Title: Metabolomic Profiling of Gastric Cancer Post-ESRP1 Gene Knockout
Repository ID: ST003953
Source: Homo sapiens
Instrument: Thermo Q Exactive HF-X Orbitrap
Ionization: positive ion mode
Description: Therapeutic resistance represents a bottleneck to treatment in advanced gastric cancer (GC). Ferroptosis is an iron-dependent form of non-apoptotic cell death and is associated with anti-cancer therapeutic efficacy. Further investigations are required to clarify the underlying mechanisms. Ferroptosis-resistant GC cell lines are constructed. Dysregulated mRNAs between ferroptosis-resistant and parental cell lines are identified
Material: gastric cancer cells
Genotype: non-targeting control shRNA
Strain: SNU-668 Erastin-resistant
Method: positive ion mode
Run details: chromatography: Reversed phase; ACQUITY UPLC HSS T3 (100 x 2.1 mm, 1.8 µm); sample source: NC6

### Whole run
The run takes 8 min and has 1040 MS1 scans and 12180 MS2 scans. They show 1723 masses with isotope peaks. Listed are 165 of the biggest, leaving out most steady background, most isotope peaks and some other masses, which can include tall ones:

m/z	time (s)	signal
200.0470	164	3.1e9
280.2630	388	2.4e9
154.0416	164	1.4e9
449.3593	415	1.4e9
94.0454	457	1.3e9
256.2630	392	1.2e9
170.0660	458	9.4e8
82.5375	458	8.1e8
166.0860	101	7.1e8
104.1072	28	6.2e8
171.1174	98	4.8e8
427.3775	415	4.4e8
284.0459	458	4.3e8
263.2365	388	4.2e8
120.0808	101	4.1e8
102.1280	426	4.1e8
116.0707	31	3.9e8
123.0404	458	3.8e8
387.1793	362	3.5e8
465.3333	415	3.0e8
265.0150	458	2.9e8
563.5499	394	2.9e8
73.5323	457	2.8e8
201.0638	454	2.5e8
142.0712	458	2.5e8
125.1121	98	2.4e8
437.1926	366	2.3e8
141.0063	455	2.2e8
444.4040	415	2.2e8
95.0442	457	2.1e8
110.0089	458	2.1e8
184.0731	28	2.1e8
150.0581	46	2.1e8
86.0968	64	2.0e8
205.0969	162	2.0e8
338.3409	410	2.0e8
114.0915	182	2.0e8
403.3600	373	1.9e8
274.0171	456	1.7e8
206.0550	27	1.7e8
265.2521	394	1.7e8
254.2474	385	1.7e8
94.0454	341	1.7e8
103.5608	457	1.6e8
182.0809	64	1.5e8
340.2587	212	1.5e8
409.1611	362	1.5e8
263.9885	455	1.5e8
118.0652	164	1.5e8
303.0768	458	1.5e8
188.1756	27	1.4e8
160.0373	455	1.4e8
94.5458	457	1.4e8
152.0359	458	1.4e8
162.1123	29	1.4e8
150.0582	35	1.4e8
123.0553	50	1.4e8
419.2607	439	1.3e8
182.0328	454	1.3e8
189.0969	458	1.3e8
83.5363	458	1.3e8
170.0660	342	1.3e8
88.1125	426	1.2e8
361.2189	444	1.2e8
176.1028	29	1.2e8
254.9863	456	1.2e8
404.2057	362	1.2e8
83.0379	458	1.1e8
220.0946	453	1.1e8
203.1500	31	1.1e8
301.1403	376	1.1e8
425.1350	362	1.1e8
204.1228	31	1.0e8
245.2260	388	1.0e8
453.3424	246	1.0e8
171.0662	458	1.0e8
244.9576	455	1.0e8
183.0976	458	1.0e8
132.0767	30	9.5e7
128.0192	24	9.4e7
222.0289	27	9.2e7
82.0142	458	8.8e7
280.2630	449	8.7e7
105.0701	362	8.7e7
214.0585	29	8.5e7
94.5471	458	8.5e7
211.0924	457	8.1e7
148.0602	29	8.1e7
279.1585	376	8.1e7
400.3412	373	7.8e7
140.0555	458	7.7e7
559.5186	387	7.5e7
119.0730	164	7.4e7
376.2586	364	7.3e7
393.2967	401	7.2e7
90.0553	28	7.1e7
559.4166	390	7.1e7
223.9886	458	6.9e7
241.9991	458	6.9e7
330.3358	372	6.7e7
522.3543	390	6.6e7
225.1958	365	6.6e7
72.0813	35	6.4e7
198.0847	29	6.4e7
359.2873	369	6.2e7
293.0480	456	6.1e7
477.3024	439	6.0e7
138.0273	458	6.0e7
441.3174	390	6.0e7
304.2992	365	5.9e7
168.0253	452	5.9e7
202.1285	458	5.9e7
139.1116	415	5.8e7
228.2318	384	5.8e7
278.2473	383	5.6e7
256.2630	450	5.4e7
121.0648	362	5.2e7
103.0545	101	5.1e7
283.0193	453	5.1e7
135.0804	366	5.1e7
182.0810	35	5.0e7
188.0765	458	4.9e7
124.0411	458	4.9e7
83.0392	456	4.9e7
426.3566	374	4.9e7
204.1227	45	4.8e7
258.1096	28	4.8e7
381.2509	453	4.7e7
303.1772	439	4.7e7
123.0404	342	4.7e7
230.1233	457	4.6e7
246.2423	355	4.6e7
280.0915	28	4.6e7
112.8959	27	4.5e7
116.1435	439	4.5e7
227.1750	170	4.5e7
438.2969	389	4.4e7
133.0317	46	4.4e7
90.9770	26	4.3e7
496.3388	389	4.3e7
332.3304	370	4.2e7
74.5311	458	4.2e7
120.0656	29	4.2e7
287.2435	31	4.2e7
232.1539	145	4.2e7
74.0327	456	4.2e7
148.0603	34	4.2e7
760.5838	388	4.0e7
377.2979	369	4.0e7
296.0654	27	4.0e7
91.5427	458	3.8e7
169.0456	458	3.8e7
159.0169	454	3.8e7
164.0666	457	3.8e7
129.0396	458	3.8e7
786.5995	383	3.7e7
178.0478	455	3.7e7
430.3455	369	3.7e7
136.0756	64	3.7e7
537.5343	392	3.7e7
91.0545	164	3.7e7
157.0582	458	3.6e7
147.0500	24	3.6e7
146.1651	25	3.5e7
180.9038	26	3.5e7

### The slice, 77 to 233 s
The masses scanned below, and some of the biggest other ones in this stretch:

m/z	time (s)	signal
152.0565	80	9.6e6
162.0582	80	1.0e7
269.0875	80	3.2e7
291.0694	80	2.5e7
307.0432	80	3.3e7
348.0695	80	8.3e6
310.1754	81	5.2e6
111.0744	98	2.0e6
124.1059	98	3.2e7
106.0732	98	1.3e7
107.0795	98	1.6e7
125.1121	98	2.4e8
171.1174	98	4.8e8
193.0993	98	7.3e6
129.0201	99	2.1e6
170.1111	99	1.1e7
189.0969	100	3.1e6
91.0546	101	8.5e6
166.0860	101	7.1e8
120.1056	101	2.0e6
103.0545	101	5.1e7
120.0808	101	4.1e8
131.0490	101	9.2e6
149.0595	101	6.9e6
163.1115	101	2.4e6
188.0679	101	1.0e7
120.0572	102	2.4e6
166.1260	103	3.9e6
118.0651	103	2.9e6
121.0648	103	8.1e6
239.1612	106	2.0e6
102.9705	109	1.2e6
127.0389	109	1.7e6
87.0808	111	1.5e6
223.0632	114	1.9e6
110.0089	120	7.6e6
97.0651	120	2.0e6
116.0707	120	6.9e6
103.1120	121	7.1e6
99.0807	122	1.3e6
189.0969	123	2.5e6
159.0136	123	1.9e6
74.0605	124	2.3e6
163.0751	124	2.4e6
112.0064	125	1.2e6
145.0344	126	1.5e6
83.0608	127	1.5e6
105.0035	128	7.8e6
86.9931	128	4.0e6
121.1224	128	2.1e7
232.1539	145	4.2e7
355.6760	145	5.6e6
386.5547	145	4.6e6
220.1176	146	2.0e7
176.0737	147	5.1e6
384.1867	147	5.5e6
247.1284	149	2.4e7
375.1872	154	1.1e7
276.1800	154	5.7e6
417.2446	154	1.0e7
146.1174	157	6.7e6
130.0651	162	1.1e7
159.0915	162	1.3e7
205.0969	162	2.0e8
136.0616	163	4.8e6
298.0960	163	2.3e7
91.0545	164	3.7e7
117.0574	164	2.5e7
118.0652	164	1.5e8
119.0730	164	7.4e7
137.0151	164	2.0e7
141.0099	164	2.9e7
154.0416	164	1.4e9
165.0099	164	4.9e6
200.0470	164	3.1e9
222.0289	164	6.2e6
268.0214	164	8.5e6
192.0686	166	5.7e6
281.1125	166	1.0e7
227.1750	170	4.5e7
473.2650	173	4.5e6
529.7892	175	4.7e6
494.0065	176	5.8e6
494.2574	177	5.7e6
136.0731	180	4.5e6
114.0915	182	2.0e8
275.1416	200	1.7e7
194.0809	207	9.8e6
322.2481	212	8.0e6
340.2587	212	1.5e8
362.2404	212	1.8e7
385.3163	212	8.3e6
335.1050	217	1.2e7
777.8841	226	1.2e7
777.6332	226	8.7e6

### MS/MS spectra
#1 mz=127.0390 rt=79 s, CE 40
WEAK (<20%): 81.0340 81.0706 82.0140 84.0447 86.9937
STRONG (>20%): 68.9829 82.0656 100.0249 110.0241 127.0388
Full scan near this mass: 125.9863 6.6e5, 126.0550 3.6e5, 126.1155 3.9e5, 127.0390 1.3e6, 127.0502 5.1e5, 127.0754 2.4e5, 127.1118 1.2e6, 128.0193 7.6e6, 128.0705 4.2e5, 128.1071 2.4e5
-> Composition C6H7O3+; not identified further. A better scan would help confirm this. The spectrum may be mixed.

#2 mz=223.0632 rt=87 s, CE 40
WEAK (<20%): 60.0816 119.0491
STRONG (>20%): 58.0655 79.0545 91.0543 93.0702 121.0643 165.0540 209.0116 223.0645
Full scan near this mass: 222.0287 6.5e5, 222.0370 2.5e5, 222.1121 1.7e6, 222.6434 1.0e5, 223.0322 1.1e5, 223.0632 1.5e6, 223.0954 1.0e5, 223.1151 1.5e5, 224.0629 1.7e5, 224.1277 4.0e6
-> Small ions: 93.0702 C7H9+, 91.0543 C7H7+, 79.0545 C6H7+, 58.0655 C3H8N+. Commonly read as 91.0543 (benzyl or tropylium), though other structures fit. No confident formula. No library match.

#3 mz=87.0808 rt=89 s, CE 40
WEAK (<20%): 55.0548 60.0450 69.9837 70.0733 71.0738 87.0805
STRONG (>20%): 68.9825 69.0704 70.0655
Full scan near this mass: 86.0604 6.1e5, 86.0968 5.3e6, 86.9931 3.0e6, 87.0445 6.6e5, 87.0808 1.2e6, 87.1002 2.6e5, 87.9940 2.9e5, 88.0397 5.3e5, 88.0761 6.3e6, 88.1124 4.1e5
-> Precursor loses H2O to 69.0704. Small ions: 69.0704 C5H9+, 55.0548 C4H7+. No confident formula. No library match. The spectrum may be mixed.

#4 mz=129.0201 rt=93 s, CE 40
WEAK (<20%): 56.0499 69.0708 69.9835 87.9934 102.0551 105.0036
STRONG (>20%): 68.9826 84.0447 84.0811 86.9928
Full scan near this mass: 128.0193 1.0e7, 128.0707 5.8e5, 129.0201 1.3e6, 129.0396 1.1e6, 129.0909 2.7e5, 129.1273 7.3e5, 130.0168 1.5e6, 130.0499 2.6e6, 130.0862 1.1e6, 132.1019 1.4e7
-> No confident formula. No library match. The spectrum may be mixed.

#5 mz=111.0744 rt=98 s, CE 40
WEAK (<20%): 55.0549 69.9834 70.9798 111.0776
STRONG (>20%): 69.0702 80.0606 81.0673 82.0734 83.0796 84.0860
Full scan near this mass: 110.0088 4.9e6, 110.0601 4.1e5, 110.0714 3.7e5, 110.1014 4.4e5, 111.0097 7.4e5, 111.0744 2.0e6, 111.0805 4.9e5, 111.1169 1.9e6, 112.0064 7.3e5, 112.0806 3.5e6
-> Precursor loses CO to 83.0796. No confident formula. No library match. The spectrum may be mixed.

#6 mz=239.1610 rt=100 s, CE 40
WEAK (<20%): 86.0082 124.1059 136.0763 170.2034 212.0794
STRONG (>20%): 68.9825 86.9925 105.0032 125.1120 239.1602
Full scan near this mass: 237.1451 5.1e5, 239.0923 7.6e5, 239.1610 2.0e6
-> No confident formula. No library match.

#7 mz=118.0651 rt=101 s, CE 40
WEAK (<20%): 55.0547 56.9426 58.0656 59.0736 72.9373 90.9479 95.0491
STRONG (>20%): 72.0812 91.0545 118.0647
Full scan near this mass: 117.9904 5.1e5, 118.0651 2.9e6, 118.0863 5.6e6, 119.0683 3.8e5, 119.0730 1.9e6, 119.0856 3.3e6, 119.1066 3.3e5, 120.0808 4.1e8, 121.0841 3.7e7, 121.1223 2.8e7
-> Composition C8H8N+; not identified further. A better scan would help confirm this. The spectrum may be mixed.
Annotated peaks:
- 118.0647: C8H8N+ precursor
- 91.0545: C7H7+ loss of HCN

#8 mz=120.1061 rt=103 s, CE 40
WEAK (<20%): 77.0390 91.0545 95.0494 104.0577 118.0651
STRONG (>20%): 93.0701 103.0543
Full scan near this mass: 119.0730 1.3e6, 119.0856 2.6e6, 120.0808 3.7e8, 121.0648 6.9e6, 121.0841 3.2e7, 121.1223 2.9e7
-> No confident formula. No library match. The spectrum may be mixed.

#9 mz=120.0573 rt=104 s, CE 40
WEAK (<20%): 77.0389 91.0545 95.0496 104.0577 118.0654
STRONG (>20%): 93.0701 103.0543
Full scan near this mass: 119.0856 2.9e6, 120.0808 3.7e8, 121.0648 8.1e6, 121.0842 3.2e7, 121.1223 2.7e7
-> Small ions: 103.0543 C8H7+, 91.0545 C7H7+. No confident formula. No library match. The spectrum may be mixed.

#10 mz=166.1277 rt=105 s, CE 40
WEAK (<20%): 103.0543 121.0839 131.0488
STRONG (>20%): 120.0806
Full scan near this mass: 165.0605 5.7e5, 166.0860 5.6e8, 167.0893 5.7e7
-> No confident formula. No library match. The spectrum may be mixed.

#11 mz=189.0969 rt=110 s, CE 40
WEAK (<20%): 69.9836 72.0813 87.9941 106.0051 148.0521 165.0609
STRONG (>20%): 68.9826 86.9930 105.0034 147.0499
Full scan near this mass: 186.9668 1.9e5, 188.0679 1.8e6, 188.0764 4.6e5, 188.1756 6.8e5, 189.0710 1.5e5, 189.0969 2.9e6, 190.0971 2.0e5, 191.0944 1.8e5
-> Precursor loses C3H6 to 147.0499. No confident formula. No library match.

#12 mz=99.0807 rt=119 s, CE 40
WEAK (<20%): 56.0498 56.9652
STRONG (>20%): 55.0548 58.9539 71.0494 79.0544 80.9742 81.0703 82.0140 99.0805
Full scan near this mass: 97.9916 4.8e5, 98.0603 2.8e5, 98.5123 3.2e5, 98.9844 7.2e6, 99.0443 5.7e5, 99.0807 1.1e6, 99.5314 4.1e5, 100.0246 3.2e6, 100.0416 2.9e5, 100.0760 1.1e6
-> Likely formula C6H10O ([M+H]+, ion C6H11O+). The spectrum may be mixed.

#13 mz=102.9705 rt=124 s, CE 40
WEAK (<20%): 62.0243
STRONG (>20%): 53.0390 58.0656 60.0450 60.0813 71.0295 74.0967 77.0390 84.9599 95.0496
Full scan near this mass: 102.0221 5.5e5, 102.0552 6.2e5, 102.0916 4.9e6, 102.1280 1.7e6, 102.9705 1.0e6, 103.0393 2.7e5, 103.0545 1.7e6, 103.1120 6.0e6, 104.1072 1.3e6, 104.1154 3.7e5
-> Precursor loses H2O to 84.9599. No confident formula. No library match. The spectrum may be mixed.

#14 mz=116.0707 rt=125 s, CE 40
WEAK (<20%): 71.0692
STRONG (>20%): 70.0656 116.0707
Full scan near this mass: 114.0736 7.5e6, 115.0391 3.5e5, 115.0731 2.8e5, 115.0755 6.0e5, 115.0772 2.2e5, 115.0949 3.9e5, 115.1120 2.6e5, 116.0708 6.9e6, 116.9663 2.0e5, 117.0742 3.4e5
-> Likely formula C5H9NO2 ([M+H]+, ion C5H10NO2+). Class: Carboxylic acids and derivatives.
Ranked candidates for C5H9NO2 [M+H]+:
- Proline, O=C(O)C1CCCN1 (0.34)
- 2-amino-3-methylbut-3-enoic acid, C=C(C)C(N)C(=O)O (0.05)
- something else (0.61)
Annotated peaks:
- 116.0707: C5H10NO2+ precursor
- 70.0656: C4H8N+ loss of CH2O2

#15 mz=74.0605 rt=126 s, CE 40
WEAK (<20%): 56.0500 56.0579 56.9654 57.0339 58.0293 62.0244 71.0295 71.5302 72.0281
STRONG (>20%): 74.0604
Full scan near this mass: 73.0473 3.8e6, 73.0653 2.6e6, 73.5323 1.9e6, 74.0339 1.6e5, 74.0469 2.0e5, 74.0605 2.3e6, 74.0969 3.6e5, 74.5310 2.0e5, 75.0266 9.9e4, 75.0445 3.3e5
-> Likely formula C3H7NO ([M+H]+, ion C3H8NO+). The spectrum may be mixed.

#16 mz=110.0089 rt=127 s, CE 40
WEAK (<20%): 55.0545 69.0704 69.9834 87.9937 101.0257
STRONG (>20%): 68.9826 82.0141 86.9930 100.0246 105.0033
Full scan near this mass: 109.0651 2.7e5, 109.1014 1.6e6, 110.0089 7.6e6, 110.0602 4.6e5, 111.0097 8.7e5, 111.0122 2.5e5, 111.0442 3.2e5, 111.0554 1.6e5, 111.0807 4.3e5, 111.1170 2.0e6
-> Likely magnesium adduct ion: MgC3H4NO2+.

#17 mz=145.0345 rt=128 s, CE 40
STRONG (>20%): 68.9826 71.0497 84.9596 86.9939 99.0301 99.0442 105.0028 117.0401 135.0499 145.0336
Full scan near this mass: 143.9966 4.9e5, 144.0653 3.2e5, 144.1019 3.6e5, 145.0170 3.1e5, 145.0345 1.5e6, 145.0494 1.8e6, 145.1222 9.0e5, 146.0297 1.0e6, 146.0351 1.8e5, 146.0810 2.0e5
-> Precursor loses CO to 117.0401. No confident formula. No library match. The spectrum may be mixed.

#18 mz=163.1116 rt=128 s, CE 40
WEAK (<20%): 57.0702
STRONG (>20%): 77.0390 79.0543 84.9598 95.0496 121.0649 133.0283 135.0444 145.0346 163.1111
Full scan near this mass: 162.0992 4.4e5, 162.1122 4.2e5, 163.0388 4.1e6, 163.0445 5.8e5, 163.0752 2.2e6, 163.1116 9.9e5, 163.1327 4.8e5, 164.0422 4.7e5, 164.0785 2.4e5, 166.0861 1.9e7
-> Ion formula probably C11H15O+. The spectrum may be mixed.

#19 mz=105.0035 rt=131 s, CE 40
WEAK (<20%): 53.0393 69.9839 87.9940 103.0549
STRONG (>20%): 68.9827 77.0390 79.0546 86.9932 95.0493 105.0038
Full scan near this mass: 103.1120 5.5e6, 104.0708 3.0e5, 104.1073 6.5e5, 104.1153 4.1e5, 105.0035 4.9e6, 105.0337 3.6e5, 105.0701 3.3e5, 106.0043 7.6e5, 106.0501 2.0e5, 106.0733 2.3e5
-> Precursor loses H2O to 86.9932, 2 H2O to 68.9827. No confident formula. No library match.

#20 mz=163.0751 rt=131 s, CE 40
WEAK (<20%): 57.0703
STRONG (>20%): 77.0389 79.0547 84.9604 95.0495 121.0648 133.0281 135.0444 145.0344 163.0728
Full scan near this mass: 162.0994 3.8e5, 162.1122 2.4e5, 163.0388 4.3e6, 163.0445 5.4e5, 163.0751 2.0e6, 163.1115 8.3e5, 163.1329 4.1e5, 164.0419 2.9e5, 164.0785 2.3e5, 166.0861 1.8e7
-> Composition C10H11O2+; not identified further. Possibly formed in the source.
Annotated peaks:
- 135.0444: C8H7O2+ loss of C2H4
- 133.0281: C8H5O2+ loss of C2H6
- 121.0648: C8H9O+ loss of C2H2O
- 95.0495: C6H7O+ loss of C4H4O
- 79.0547: C6H7+ loss of C4H4O2
- 77.0389: C6H5+ loss of C4H6O2

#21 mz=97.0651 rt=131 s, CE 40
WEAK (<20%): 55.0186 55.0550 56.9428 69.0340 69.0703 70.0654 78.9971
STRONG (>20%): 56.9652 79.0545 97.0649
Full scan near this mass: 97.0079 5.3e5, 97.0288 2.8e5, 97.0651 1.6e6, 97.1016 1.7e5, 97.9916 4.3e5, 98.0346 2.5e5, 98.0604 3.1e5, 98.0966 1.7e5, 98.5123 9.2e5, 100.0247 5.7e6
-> Precursor loses H2O to 79.0545, CO to 69.0703, C2H2O to 55.0550, C3H6 to 55.0186. Small ions: 79.0545 C6H7+, 69.0703 C5H9+, 69.0340 C4H5O+. No confident formula. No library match.

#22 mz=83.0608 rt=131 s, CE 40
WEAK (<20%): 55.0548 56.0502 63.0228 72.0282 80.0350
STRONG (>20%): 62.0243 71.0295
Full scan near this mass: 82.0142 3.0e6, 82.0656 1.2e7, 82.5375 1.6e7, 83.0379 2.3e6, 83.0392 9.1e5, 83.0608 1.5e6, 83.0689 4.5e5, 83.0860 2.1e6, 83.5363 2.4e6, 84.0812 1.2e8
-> Small ions: 55.0548 C4H7+. No confident formula. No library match. The spectrum may be mixed.

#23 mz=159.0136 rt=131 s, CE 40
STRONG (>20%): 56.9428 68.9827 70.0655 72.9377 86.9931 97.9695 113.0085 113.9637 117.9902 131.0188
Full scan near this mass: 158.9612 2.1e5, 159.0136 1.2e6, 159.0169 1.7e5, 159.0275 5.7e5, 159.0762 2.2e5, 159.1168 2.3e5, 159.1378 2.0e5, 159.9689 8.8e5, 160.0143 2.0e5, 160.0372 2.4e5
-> Precursor loses CO to 131.0188, CH2O2 to 113.0085. No confident formula. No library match. The spectrum may be mixed.

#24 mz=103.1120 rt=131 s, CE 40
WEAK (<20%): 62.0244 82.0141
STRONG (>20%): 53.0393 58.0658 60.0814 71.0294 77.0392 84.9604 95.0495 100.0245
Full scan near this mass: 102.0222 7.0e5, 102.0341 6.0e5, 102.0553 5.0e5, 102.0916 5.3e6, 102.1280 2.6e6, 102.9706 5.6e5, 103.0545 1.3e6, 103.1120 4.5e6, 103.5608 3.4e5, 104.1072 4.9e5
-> Small ions: 60.0814 C3H10N+, 58.0658 C3H8N+. No confident formula. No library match.

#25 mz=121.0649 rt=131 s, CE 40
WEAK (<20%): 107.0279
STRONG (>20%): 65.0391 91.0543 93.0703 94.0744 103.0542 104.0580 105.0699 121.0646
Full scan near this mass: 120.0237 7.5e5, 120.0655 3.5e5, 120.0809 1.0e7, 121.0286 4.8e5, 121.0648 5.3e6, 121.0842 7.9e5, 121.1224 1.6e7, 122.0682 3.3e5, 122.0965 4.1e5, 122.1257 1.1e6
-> Composition C8H9O+; not identified further. The spectrum may be mixed.

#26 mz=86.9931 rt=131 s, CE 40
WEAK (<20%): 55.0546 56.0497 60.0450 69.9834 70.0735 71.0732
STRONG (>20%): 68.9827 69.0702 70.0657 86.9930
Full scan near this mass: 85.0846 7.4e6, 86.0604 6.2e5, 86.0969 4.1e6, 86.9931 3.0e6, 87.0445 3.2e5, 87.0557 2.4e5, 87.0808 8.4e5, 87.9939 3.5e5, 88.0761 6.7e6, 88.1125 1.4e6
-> Precursor loses H2O to 68.9827. No confident formula. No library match.

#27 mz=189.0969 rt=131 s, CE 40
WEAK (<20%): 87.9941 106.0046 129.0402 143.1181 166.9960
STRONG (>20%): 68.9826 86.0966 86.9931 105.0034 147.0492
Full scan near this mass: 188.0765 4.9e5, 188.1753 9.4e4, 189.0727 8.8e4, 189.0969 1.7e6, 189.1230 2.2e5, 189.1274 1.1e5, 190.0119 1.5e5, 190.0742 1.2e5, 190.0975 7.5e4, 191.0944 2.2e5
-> No confident formula. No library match.

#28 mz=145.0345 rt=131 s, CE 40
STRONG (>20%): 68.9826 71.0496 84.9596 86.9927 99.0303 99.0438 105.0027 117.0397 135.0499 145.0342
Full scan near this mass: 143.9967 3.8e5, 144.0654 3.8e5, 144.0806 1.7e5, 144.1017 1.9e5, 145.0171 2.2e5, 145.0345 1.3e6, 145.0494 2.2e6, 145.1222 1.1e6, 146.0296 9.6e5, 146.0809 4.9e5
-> Precursor loses CO to 117.0397. No confident formula. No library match. The spectrum may be mixed.

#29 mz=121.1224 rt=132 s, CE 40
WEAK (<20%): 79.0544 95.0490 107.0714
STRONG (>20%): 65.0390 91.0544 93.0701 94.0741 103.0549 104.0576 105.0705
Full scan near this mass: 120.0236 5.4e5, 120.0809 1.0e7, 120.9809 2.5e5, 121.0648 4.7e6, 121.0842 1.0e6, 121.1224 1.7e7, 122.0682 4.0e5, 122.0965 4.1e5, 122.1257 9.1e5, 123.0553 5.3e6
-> No confident formula. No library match.

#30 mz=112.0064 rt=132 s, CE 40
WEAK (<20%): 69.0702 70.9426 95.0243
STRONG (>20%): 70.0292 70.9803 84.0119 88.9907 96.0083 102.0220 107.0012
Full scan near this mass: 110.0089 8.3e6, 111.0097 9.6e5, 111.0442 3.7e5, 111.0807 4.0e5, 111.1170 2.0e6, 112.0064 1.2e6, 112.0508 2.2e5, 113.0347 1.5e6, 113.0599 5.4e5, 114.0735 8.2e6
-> Likely calcium adduct ion: CaC3H6NO+.

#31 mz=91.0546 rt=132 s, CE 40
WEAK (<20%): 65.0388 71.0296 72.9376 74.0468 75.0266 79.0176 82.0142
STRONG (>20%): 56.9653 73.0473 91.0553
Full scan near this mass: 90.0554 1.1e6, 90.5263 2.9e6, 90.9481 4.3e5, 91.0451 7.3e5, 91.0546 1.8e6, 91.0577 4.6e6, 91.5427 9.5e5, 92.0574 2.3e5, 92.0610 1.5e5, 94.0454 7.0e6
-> Reads as siloxane background ion. The spectrum may be mixed.

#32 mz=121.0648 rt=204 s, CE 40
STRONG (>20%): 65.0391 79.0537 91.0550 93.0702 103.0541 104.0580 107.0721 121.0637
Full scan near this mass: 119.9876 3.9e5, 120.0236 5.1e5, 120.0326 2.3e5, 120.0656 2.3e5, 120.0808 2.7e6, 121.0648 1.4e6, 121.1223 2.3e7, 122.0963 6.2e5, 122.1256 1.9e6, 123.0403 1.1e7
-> Composition C8H9O+; not identified further.
Annotated peaks:
- 121.0637: C8H9O+ precursor
- 103.0541: C8H7+ loss of H2O
- 93.0702: C7H9+ loss of CO
- 91.0550: C7H7+ loss of CH2O
- 79.0537: C6H7+ loss of C2H2O
- 65.0391: C5H5+ loss of C3H4O

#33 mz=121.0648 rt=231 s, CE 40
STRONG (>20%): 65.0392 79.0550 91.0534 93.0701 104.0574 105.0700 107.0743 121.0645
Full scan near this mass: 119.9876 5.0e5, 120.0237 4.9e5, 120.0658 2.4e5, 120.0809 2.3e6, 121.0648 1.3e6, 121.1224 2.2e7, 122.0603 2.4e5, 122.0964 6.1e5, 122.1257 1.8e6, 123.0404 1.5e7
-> Composition C8H9O+; not identified further.
Annotated peaks:
- 121.0645: C8H9O+ precursor
- 93.0701: C7H9+ loss of CO
- 91.0534: C7H7+ loss of CH2O
- 79.0550: C6H7+ loss of C2H2O
- 65.0392: C5H5+ loss of C3H4O

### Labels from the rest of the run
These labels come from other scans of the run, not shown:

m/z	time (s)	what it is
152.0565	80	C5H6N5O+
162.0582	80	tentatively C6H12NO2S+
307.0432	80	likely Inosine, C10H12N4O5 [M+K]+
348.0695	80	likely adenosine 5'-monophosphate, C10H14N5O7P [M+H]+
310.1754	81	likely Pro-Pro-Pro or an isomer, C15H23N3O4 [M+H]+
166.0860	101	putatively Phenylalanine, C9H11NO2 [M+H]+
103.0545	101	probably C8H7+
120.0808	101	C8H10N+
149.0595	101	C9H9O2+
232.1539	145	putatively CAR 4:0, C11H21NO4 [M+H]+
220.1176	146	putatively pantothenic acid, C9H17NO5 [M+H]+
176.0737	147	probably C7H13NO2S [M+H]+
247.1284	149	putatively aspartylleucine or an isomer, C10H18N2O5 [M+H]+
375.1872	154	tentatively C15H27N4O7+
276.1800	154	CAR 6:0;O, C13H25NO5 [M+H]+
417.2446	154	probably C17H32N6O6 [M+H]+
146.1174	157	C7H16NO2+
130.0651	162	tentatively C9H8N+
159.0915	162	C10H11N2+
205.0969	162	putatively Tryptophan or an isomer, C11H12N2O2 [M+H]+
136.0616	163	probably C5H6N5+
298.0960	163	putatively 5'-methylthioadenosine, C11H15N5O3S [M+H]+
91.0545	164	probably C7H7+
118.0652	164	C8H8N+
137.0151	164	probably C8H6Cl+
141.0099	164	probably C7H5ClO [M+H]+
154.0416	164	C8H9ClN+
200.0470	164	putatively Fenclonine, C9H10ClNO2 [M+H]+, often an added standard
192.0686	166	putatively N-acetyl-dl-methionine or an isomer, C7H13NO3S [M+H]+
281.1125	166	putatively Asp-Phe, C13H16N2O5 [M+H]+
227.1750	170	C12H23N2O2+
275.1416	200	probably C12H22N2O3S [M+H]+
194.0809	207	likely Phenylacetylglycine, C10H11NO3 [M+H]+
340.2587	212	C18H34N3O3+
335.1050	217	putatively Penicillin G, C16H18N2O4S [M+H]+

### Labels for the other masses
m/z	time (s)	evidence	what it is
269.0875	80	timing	probably [M+H]+ of the molecule that gives 307.0432 (likely Inosine)
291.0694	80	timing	probably [M+Na]+ of the molecule that gives 307.0432 (likely Inosine)
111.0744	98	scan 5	no label
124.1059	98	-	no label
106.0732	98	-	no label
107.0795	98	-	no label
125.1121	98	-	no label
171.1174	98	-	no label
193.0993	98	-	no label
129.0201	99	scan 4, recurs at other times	no label (perhaps background, or a peak's tail)
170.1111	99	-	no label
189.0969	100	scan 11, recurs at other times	no label (perhaps background, or a peak's tail)
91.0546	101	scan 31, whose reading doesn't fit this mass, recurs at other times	no label (perhaps background, or a peak's tail)
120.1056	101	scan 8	no label
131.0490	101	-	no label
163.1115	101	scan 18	tentatively C11H15O+ (the spectrum may be mixed)
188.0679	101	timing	probably [M+Na]+ of the molecule that gives 166.0860 (putatively Phenylalanine)
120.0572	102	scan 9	no label
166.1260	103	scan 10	no label
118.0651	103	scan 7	probably C8H8N+ (the spectrum may be mixed)
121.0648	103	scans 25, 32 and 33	probably C8H9O+ (the spectrum may be mixed)
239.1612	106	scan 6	no label
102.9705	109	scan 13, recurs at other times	no label (perhaps background, or a peak's tail)
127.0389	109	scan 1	probably C6H7O3+ (the spectrum may be mixed)
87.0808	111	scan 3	no label
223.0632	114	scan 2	no label
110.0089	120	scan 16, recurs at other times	probably a magnesium adduct ion (perhaps background, or a peak's tail)
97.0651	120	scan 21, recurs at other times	no label (perhaps background, or a peak's tail)
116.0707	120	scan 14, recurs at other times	probably C5H9NO2 [M+H]+ (perhaps background, or a peak's tail)
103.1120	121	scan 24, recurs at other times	no label (perhaps background, or a peak's tail)
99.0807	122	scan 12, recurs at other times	probably C6H10O [M+H]+ (the spectrum may be mixed) (perhaps background, or a peak's tail)
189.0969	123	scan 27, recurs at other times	no label (perhaps background, or a peak's tail)
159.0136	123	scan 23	no label
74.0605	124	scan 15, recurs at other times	probably C3H7NO [M+H]+ (the spectrum may be mixed) (perhaps background, or a peak's tail)
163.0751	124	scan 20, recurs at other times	C10H11O2+ (perhaps background, or a peak's tail)
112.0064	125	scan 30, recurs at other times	probably a calcium adduct ion (perhaps background, or a peak's tail)
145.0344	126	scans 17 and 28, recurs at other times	no label (perhaps background, or a peak's tail)
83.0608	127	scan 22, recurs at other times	no label (perhaps background, or a peak's tail)
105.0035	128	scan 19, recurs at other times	no label (perhaps background, or a peak's tail)
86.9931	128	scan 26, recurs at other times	no label (perhaps background, or a peak's tail)
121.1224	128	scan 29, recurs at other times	no label (perhaps background, or a peak's tail)
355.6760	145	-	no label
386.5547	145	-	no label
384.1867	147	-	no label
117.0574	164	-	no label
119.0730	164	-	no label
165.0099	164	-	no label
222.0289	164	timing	probably [M+Na]+ of the molecule that gives 200.0470 (putatively Fenclonine), often an added standard
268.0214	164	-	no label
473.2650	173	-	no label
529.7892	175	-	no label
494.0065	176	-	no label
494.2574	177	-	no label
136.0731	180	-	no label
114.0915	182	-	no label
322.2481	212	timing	probably [M+H-H2O]+ of the molecule that gives 340.2587 (C18H33N3O3)
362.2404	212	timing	probably [M+Na]+ of the molecule that gives 340.2587 (C18H33N3O3)
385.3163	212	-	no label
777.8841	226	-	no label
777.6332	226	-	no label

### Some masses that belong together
- At 80 s, 3 masses probably come from one molecule, likely Inosine (C10H12N4O5): 307.0432 [M+K]+, 269.0875 [M+H]+ and 291.0694 [M+Na]+.
- At 101 s, 2 masses probably come from one molecule, putatively Phenylalanine (C9H11NO2): 166.0860 [M+H]+ and 188.0679 [M+Na]+.
- At 164 s, 2 masses probably come from one molecule, putatively Fenclonine (C9H10ClNO2), often an added standard: 200.0470 [M+H]+ and 222.0289 [M+Na]+.
- At 212 s, 3 masses probably come from one molecule, C18H33N3O3: 340.2587 [M+H]+, 362.2404 [M+Na]+ and 322.2481 [M+H-H2O]+.